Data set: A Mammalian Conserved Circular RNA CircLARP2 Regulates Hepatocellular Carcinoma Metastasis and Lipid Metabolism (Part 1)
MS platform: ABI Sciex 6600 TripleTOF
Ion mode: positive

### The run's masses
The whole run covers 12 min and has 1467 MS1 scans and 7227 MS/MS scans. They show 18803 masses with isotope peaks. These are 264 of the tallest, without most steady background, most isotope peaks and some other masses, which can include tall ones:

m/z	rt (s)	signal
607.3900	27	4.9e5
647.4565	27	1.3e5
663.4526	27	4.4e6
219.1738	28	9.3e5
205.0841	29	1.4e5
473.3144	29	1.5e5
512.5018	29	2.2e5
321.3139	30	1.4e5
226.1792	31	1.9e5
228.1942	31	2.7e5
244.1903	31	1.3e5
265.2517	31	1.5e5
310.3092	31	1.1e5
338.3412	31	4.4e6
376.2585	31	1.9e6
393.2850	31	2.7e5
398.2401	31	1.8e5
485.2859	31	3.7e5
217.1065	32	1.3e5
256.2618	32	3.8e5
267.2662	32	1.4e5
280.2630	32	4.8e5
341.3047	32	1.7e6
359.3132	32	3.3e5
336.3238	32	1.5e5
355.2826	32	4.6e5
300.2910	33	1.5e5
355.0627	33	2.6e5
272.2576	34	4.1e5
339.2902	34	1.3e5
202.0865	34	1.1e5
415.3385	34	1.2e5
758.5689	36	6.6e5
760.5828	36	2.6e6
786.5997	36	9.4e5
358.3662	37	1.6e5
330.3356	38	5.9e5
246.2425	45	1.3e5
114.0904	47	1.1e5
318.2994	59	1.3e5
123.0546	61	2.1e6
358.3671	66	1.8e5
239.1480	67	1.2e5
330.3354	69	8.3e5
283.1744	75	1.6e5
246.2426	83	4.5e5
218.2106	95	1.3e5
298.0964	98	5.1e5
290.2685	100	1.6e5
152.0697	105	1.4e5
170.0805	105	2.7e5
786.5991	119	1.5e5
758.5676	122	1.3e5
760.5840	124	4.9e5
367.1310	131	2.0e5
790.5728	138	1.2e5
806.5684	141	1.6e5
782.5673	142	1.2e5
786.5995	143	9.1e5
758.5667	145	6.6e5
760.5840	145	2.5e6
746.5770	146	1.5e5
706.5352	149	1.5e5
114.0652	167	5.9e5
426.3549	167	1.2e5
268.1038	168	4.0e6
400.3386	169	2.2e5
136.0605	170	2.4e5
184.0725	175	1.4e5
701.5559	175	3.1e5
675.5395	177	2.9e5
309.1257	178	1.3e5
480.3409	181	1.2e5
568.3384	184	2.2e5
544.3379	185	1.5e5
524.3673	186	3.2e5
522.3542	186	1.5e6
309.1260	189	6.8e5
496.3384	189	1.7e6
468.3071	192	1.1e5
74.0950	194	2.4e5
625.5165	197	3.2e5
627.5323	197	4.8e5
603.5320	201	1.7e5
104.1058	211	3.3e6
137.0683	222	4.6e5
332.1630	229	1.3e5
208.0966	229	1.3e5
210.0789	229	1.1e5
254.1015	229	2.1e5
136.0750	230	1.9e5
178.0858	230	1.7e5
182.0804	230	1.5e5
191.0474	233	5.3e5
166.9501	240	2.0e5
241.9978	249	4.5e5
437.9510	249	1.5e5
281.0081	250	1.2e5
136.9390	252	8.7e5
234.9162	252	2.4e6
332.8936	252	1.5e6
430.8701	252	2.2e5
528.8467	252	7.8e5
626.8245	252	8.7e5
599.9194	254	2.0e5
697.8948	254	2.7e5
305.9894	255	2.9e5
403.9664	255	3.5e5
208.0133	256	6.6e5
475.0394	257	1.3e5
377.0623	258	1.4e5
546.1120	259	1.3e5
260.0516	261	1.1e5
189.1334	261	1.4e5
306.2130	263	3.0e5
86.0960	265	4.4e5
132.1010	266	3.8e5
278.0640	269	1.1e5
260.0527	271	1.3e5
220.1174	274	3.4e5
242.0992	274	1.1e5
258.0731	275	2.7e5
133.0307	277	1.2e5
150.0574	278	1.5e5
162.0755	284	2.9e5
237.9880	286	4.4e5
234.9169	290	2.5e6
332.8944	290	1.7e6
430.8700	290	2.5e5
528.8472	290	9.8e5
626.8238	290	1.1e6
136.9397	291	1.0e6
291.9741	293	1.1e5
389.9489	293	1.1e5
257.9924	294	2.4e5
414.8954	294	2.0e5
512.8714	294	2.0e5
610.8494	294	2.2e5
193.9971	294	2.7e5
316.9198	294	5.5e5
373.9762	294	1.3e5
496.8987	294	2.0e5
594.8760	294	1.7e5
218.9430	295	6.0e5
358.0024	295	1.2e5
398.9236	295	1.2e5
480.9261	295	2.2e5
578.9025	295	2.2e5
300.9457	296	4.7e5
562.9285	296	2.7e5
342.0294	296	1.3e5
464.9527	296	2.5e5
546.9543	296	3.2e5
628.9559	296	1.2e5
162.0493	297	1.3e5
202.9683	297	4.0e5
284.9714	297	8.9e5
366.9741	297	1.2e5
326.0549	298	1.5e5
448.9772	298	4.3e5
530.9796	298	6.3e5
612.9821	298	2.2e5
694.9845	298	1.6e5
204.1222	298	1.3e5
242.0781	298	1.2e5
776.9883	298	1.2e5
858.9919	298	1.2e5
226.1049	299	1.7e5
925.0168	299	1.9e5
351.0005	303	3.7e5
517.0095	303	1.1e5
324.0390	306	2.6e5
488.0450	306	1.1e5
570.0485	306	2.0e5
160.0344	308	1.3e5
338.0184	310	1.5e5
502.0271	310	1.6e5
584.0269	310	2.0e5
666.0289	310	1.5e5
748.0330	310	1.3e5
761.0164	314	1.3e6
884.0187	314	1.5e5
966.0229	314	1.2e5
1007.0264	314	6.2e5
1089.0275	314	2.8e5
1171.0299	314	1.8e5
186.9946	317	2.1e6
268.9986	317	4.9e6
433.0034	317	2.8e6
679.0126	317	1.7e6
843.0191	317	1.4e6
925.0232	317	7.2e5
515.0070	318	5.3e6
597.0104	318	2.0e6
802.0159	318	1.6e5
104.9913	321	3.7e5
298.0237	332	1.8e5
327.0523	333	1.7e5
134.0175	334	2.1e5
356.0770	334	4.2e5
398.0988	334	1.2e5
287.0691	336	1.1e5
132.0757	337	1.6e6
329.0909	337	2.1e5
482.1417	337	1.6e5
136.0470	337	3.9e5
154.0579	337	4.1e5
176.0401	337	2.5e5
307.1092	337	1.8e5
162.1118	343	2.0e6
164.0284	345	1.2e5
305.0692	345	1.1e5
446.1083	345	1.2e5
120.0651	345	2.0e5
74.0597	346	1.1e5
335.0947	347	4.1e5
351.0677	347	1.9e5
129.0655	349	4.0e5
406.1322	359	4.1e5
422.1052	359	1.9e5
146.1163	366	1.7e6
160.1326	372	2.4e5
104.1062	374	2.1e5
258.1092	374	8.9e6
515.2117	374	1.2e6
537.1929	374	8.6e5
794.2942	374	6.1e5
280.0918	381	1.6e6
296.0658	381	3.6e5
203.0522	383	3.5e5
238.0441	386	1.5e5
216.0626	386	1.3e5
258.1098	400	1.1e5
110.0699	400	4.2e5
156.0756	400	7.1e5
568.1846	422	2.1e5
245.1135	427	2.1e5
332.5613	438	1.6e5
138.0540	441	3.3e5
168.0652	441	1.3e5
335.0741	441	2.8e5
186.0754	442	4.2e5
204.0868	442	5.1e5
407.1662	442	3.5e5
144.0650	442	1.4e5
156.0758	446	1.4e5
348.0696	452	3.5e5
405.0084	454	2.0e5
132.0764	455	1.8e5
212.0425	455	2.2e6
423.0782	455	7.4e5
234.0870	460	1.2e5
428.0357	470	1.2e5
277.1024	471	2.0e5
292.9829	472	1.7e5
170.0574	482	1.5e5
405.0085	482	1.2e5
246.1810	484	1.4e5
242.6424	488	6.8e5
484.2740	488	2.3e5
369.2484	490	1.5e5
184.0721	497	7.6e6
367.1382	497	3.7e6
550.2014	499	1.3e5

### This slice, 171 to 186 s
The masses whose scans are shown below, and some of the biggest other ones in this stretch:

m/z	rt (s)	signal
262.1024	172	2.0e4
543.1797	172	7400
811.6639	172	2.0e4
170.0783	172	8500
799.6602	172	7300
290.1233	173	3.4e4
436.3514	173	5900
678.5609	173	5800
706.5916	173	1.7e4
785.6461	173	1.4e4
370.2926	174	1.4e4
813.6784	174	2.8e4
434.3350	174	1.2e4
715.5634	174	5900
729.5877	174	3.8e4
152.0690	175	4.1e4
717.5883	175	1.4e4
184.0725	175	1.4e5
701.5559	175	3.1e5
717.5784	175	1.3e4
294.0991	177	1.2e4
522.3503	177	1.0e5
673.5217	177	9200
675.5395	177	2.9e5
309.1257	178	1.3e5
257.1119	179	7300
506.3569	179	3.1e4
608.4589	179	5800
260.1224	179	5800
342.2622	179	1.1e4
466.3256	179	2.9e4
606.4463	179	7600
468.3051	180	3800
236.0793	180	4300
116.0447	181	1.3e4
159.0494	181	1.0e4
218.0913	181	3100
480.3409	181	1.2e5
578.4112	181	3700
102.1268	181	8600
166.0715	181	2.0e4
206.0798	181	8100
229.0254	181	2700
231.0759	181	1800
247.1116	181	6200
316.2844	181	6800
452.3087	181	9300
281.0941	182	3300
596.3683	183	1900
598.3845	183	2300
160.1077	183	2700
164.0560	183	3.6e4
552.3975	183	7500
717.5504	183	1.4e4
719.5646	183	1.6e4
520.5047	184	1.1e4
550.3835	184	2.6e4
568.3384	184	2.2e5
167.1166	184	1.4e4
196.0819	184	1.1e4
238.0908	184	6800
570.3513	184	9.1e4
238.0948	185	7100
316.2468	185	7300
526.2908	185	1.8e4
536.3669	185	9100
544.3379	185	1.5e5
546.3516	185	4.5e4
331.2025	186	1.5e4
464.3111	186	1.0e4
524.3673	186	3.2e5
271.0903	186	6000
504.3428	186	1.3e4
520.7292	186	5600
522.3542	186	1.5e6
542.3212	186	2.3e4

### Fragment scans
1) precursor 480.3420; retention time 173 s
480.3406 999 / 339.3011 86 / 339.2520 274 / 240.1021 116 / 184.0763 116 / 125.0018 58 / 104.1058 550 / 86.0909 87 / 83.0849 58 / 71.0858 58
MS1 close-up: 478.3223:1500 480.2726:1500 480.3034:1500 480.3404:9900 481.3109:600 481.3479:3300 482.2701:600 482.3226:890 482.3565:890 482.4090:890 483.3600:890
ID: Ion C24H51NO6P+, likely [M+H]+ of C24H50NO6P; structure open. Estimated probability 0.80. Class: Glycerophospholipids.
Assigned peaks:
480.3406: precursor
104.1058: C5H14NO+
83.0849: C6H11+
71.0858: C5H11+

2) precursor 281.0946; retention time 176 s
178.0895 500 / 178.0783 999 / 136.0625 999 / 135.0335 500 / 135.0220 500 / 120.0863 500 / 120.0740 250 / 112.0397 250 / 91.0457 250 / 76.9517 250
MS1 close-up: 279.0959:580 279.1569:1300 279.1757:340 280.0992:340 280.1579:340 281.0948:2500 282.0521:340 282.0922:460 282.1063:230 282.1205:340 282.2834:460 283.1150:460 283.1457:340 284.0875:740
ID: By mass alone: 112.0397 C5H6NO2+. Tentative formulas, best first: C13H17N2O3S+, score 0.31. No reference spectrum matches.

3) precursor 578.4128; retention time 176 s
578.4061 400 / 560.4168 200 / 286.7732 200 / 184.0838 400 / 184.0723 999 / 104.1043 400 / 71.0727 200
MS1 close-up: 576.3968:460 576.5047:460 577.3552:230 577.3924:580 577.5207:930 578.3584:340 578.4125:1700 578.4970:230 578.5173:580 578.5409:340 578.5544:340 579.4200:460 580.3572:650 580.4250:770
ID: Tentatively the lipid LPC 22:1 (C30H60NO7P, [M+H]+). Estimated probability 0.55. The spectrum may be mixed.
Assigned peaks:
184.0723: C5H15NO4P+

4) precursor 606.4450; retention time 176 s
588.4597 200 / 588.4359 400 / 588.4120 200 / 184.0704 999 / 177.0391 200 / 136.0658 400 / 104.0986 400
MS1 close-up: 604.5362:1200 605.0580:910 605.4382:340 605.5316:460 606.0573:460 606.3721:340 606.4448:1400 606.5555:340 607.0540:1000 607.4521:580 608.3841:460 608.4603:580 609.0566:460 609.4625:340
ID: Best ion formula, uncertain: C32H65NO7P+. The spectrum may be mixed.

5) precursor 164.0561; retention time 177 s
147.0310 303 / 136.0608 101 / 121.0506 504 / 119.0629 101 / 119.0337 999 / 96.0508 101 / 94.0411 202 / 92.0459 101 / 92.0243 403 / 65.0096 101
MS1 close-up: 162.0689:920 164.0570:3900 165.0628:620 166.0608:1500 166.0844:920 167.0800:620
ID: The ion is C6H6N5O+. Estimated probability 0.98.
Assigned peaks:
136.0608: C5H6N5+ (loss of CO)
121.0506: C5H5N4+ (loss of HNCO)
119.0337: C5H3N4+ (loss of CH3NO)
92.0243: C4H2N3+ (loss of C2H4N2O)

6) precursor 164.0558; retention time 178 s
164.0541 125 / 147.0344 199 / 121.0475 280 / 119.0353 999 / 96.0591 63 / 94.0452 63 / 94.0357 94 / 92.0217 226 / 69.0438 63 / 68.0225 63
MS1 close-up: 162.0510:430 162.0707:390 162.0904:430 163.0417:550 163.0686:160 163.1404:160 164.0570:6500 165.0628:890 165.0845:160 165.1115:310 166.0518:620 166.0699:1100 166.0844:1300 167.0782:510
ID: [M+H]+ of C6H5N5O; best candidate, uncertain: Pterin, Nc1nc(O)c2nccnc2n1. A better scan would help confirm this. Estimated probability 0.53.
Candidates for C6H5N5O [M+H]+, with the chance of each:
Pterin, Nc1nc(O)c2nccnc2n1, p=53%
not listed, p=47%
Assigned peaks:
119.0353: C5H3N4+ (loss of CH3NO)
69.0438: C3H5N2+ (loss of C3HN3O)

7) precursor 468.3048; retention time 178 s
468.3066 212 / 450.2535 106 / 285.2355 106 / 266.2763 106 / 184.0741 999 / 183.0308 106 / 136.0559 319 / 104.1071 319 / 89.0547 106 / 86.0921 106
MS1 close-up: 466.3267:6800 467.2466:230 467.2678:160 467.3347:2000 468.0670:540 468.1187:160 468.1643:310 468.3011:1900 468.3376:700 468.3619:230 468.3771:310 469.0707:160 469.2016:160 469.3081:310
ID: The ion is C22H47NO7P+. Estimated probability 0.98. Class: Glycerophospholipids. A better scan would help confirm this. The spectrum may be mixed.
Assigned peaks:
468.3066: precursor
104.1071: C5H14NO+

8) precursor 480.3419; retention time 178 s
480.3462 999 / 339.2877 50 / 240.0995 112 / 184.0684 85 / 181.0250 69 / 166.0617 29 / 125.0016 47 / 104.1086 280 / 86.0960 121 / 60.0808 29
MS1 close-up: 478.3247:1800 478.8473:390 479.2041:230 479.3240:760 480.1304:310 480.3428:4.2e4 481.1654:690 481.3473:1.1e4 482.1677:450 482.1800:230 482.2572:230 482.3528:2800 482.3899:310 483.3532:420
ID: Ion C24H51NO6P+, likely [M+H]+ of C24H50NO6P; structure open. Estimated probability 0.91. Class: Glycerophospholipids.
Assigned peaks:
480.3462: precursor
339.2877: C21H39O3+
181.0250: C5H10O5P+
166.0617: C5H13NO3P+
86.0960: C5H12N+
60.0808: C3H10N+

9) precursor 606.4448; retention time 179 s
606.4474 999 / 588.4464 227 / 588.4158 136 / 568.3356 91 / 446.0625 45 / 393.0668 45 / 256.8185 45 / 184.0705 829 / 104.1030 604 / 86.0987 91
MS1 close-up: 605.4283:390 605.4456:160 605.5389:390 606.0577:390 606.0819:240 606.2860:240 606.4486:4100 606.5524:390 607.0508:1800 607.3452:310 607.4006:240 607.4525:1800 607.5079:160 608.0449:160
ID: The ion is C32H65NO7P+. A better scan would help confirm this.

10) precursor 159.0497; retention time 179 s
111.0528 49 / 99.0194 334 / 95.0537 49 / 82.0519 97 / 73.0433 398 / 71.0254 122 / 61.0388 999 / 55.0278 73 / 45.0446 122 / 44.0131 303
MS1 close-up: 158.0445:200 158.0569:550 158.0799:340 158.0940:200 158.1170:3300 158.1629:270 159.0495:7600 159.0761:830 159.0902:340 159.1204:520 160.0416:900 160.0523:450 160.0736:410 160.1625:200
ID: [M+H]+ of C4H6N4O3, probably Allantoin, NC(=O)NC1N=C(O)N=C1O. Estimated probability 0.75. Class: Azoles.
Candidates for C4H6N4O3 [M+H]+, with the chance of each:
Allantoin, NC(=O)NC1N=C(O)N=C1O, p=75%
5-diazenyl-6-hydroxy-1,3-diazinane-2,4-dione, N=NC1C(=O)NC(=O)NC1O, p=6%
(5-hydroxy-2-oxo-1H-imidazol-3-yl)urea, NC(=O)Nn1cc(O)[nH]c1=O, p=6%
not listed, p=13%
Assigned peaks:
99.0194: C3H3N2O2+ (loss of CH4N2O)
55.0278: C2H3N2+
44.0131: CH2NO+

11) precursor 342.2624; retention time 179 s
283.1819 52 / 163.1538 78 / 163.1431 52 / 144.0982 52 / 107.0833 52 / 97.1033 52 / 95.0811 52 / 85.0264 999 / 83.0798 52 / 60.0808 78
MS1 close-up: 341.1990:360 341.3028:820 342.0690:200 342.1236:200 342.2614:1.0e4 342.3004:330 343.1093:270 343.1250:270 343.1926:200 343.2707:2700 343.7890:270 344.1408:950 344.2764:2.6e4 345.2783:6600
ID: By mass alone: 163.1538 C6H19N4O+, 163.1431 C7H19N2O2+, 60.0808 C3H10N+. Formula: undetermined. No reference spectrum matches.

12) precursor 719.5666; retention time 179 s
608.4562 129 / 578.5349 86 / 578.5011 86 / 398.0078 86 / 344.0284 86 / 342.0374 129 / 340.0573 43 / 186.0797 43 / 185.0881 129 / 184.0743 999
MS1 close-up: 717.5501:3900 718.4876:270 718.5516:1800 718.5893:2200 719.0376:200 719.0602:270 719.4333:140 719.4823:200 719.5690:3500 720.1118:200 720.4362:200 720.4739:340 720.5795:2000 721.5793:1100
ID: Ion C39H80N2O7P+, likely [M+H]+ of C39H79N2O7P; structure open. A better scan would help confirm this. Estimated probability 0.85.

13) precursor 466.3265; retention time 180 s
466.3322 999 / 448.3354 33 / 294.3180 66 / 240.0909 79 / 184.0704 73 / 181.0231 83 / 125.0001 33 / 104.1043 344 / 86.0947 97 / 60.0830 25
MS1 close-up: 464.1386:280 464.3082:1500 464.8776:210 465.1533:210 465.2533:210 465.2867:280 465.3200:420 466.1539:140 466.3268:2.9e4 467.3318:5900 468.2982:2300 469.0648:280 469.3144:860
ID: The ion is C23H49NO6P+. A better scan would help confirm this.

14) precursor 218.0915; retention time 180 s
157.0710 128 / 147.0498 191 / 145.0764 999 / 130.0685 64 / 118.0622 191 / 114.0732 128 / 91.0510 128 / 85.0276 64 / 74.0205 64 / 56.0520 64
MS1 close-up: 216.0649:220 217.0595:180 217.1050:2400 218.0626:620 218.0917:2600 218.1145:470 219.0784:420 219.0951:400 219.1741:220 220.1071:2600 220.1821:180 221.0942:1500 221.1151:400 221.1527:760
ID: Best ion formula, uncertain: C11H12N3O2+. The call may need more than this one scan. Estimated probability 0.70.
Assigned peaks:
145.0764: C9H9N2+ (loss of C2H3NO2)
91.0510: C2H7N2O2+
85.0276: C4H5O2+

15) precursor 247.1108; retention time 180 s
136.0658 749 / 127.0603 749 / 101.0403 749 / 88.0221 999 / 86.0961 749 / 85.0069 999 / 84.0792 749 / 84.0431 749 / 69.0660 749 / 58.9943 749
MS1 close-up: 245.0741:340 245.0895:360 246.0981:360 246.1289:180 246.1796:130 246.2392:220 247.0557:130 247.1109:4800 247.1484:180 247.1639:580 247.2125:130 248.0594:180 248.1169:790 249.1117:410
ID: Best ion formula, uncertain: C10H19N2O3S+. The call may need more than this one scan.

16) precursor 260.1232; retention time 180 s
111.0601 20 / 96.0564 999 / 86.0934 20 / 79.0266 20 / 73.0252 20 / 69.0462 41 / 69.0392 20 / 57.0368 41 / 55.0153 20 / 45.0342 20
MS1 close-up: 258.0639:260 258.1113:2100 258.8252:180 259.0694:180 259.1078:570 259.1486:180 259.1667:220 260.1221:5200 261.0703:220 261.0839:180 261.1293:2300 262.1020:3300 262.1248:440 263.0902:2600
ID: Formula: undetermined. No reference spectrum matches.

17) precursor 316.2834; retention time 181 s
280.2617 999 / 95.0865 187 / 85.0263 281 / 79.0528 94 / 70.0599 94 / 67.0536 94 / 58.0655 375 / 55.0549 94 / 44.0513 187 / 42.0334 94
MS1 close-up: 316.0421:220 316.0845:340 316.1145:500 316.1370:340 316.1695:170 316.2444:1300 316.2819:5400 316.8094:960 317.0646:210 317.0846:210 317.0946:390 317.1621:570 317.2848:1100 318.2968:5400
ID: The ion is C18H38NO3+. Estimated probability 0.95.
Assigned peaks:
280.2617: C18H34NO+ (loss of 2 H2O)
95.0865: C7H11+
79.0528: C6H7+
67.0536: C5H7+
58.0655: C3H8N+
55.0549: C4H7+
42.0334: C2H4N+

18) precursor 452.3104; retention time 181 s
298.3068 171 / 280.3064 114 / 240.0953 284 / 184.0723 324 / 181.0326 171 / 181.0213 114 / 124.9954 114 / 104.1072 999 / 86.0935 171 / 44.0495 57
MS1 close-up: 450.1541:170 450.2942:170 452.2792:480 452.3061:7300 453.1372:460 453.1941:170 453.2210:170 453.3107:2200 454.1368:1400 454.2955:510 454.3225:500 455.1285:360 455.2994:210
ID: Tentatively the lipid LPC O-14:1 (C22H46NO6P, [M+H]+). Estimated probability 0.62.
Assigned peaks:
184.0723: C5H15NO4P+
104.1072: C5H14NO+
44.0495: C2H6N+

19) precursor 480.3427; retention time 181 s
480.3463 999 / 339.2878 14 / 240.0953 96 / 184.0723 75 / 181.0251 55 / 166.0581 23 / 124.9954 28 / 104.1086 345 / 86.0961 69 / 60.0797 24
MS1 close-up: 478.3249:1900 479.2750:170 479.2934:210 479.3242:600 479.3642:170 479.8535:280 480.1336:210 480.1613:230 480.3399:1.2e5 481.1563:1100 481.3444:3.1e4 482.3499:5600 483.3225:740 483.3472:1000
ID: The ion is C24H51NO6P+.

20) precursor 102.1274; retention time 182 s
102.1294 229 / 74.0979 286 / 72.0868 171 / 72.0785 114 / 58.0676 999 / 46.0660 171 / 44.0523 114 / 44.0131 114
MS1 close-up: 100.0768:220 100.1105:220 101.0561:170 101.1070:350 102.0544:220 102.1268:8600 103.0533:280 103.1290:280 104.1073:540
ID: The ion is C6H16N+. A better scan would help confirm this. Some main peaks are unassigned, so the spectrum may be mixed.

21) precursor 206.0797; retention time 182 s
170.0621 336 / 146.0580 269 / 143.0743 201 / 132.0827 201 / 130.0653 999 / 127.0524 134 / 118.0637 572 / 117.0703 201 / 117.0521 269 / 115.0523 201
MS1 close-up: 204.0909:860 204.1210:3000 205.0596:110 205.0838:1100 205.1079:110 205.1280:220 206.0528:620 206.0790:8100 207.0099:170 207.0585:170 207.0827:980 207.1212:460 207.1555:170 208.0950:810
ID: The ion is C11H12NO3+. A better scan would help confirm this.

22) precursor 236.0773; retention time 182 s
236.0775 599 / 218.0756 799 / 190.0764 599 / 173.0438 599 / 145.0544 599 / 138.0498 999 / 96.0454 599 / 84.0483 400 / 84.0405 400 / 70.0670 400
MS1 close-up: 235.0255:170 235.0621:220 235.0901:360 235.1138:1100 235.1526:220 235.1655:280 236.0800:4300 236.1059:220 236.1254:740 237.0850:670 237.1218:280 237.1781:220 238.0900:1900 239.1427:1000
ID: By mass alone: 96.0454 C5H6NO+. Formula: undetermined. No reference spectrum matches.

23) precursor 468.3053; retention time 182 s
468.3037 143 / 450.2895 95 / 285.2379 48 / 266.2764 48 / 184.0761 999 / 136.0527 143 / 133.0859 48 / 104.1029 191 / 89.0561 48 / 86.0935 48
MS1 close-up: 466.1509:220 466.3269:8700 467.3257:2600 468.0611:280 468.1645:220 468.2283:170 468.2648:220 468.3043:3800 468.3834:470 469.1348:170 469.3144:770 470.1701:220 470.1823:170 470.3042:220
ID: Lipid LPC 14:0 (C22H46NO7P, [M+H]+), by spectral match. Belongs to lysophosphatidylcholine.
Assigned peaks:
468.3037: precursor
184.0761: C12H10NO+

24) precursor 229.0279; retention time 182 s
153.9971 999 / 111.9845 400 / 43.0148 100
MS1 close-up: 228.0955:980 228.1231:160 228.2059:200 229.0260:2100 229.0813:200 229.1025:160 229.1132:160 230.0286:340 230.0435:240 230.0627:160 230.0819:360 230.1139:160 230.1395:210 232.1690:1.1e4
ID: Best ion formula, uncertain: C8H9N2O4S+. A better scan would help confirm this.

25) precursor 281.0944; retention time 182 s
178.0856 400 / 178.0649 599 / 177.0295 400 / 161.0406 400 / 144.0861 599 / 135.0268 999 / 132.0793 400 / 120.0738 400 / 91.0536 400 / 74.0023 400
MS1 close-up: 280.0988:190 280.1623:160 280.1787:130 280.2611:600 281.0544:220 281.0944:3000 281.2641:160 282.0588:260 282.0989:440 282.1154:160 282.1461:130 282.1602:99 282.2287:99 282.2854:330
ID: Formula: undetermined. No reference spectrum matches.

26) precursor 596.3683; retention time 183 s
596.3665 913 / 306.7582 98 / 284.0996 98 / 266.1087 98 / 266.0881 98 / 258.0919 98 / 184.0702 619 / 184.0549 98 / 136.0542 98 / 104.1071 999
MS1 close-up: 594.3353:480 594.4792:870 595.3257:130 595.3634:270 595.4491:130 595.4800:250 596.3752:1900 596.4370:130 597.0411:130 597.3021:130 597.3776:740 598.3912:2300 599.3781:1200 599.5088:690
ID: Ion C32H55NO7P+, likely [M+H]+ of C32H54NO7P; structure open. Estimated probability 0.71. Class: Glycerophospholipids.
Assigned peaks:
596.3665: precursor
258.0919: C18H12NO+
104.1071: C5H14NO+

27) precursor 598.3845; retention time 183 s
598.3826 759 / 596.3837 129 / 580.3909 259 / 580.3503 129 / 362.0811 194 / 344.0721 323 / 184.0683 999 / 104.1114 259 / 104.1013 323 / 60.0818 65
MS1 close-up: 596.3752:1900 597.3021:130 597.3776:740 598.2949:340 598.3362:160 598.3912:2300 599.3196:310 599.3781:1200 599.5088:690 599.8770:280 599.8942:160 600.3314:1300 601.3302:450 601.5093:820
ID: Best ion formula, uncertain: C32H57NO7P+. Some main peaks are unassigned, so the spectrum may be mixed.

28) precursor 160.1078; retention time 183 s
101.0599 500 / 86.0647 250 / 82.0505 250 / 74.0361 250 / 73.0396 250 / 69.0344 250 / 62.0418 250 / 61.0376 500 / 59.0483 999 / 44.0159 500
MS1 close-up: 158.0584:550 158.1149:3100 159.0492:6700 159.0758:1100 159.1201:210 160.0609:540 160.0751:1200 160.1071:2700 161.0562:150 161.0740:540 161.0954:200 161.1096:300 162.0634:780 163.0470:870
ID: Ion C6H14N3O2+, likely [M+H]+ of C6H13N3O2; structure open. Estimated probability 0.75.
Assigned peaks:
101.0599: C5H9O2+ (loss of CH5N3)
73.0396: C2H5N2O+ (loss of C4H9NO)
69.0344: C4H5O+ (loss of C2H9N3O)
59.0483: C3H7O+

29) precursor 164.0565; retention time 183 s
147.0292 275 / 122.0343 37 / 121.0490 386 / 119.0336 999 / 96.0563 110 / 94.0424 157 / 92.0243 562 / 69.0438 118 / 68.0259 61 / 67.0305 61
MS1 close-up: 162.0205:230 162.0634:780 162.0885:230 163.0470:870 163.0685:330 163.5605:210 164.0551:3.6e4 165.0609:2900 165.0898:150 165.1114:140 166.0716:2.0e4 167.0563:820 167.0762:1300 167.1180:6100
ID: The ion is C6H6N5O+. A better scan would help confirm this.

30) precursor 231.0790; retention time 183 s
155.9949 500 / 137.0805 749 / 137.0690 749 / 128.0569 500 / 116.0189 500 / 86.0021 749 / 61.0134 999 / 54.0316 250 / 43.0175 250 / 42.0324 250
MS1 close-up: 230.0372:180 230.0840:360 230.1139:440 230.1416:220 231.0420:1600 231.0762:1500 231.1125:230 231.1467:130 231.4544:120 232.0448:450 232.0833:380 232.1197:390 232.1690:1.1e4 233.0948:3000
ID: By mass alone: 43.0175 C2H3O+, 42.0324 C2H4N+. Formula: undetermined. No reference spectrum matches. The spectrum may be mixed.

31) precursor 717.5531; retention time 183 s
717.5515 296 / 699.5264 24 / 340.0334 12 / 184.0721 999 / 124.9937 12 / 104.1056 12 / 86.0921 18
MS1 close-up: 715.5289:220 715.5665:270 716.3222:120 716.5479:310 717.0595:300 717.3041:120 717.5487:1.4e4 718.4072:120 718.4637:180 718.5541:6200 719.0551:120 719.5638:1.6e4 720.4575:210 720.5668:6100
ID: Ion C39H78N2O7P+, likely [M+H]+ of C39H77N2O7P; structure open. Estimated probability 0.89.
Assigned peaks:
717.5515: precursor
184.0721: C5H15NO4P+

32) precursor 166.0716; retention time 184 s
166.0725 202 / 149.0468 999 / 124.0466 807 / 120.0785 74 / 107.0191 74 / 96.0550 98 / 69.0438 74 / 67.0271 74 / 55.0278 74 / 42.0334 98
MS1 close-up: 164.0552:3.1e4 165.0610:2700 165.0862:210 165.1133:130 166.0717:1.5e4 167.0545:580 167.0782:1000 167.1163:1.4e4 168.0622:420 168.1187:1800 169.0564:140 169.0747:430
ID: Ion C6H8N5O+, likely [M+H]+ of C6H7N5O; structure open. A better scan would help confirm this. Estimated probability 0.90.
Candidates for C6H7N5O [M+H]+, with the chance of each:
7-MeG, Cn1cnc2nc(N)nc(O)c21, p=13%
9-Methylguanine, Cn1cnc2c(O)nc(N)nc21, p=3%
not listed, p=84%
Assigned peaks:
166.0725: precursor
149.0468: C6H5N4O+ (loss of NH3)
96.0550: C4H6N3+ (loss of C2H2N2O)
69.0438: C3H5N2+ (loss of C3H3N3O)
55.0278: C2H3N2+
42.0334: C2H4N+

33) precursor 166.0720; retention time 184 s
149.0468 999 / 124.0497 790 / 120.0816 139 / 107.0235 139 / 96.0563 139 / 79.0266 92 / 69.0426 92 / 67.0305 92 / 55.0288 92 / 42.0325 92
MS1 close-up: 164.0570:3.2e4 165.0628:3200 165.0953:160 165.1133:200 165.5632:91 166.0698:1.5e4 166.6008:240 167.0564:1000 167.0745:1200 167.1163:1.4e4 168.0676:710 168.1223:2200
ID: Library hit: 7-MeG; C6H7N5O; [M+H]+; c12ncn(C)c1c(O)nc(=N)[nH]2. Could also be 9-Methylguanine (Cn1cnc2c(=O)[nH]c(N)nc21). Belongs to Organoheterocyclic compounds > Imidazopyrimidines.
Assigned peaks:
149.0468: C6H5N4O+ (loss of NH3)
124.0497: C5H6N3O+ (loss of CH2N2)
107.0235: C5H3N2O+ (loss of CH5N3)
96.0563: C4H6N3+ (loss of C2H2N2O)
55.0288: C2H3N2+
42.0325: C2H4N+

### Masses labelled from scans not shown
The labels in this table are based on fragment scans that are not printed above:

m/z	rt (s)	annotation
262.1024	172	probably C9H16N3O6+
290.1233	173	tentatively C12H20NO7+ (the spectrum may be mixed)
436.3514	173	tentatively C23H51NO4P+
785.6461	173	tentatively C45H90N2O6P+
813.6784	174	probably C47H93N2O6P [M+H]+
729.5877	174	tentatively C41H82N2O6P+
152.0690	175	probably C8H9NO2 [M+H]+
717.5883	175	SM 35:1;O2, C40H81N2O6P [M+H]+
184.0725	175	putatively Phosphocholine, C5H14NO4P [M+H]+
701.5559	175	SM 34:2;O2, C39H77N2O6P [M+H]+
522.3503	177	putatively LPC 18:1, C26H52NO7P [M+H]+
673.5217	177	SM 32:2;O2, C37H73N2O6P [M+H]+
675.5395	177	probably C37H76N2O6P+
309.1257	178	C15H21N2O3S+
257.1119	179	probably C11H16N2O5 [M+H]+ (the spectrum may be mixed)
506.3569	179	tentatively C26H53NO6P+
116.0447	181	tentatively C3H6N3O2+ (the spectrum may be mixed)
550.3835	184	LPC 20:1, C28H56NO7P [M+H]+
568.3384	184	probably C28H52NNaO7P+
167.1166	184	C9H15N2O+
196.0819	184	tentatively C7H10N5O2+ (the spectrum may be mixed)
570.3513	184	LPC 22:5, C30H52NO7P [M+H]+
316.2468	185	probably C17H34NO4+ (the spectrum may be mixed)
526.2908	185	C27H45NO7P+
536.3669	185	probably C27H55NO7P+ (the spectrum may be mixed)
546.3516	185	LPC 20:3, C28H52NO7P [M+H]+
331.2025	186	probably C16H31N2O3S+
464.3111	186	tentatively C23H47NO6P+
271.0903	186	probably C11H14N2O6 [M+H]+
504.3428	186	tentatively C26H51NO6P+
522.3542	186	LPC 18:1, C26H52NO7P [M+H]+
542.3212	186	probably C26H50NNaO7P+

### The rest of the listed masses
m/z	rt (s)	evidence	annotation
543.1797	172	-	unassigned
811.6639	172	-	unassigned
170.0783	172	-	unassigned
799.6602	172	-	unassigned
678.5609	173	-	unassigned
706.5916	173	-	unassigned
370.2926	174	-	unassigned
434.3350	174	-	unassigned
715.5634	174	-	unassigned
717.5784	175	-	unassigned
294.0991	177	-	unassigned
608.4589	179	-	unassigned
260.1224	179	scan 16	unassigned
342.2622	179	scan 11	unassigned
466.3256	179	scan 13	probably C23H49NO6P+
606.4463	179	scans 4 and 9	tentatively C32H65NO7P+ (the spectrum may be mixed)
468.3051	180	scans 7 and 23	putatively LPC 14:0, C22H46NO7P [M+H]+
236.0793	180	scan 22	unassigned
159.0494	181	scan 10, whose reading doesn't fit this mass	unassigned
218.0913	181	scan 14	tentatively C11H12N3O2+
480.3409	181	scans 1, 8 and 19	probably C24H50NO6P [M+H]+
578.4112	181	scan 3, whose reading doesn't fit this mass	unassigned
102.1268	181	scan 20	probably C6H16N+ (the spectrum may be mixed)
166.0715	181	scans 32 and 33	putatively 7-MeG or an isomer, C6H7N5O [M+H]+
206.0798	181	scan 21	probably C11H12NO3+
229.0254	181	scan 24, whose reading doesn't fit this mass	unassigned
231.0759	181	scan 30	unassigned
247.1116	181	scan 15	tentatively C10H19N2O3S+
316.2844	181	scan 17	C18H38NO3+
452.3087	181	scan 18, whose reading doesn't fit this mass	unassigned
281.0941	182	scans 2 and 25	unassigned
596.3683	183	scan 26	probably C32H54NO7P [M+H]+
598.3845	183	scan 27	tentatively C32H57NO7P+ (the spectrum may be mixed)
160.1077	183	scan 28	probably C6H13N3O2 [M+H]+
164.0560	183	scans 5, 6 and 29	tentatively Pterin, C6H5N5O [M+H]+
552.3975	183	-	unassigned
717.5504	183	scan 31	probably C39H77N2O7P [M+H]+
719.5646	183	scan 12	probably C39H79N2O7P [M+H]+
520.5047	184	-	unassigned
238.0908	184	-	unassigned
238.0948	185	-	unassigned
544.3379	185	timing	probably [M+Na]+ of the molecule that gives 522.3542 (LPC 18:1)
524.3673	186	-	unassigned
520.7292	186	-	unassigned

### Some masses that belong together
- At 186 s, 2 masses probably come from one molecule, LPC 18:1 (C26H52NO7P): 522.3542 [M+H]+ and 544.3379 [M+Na]+.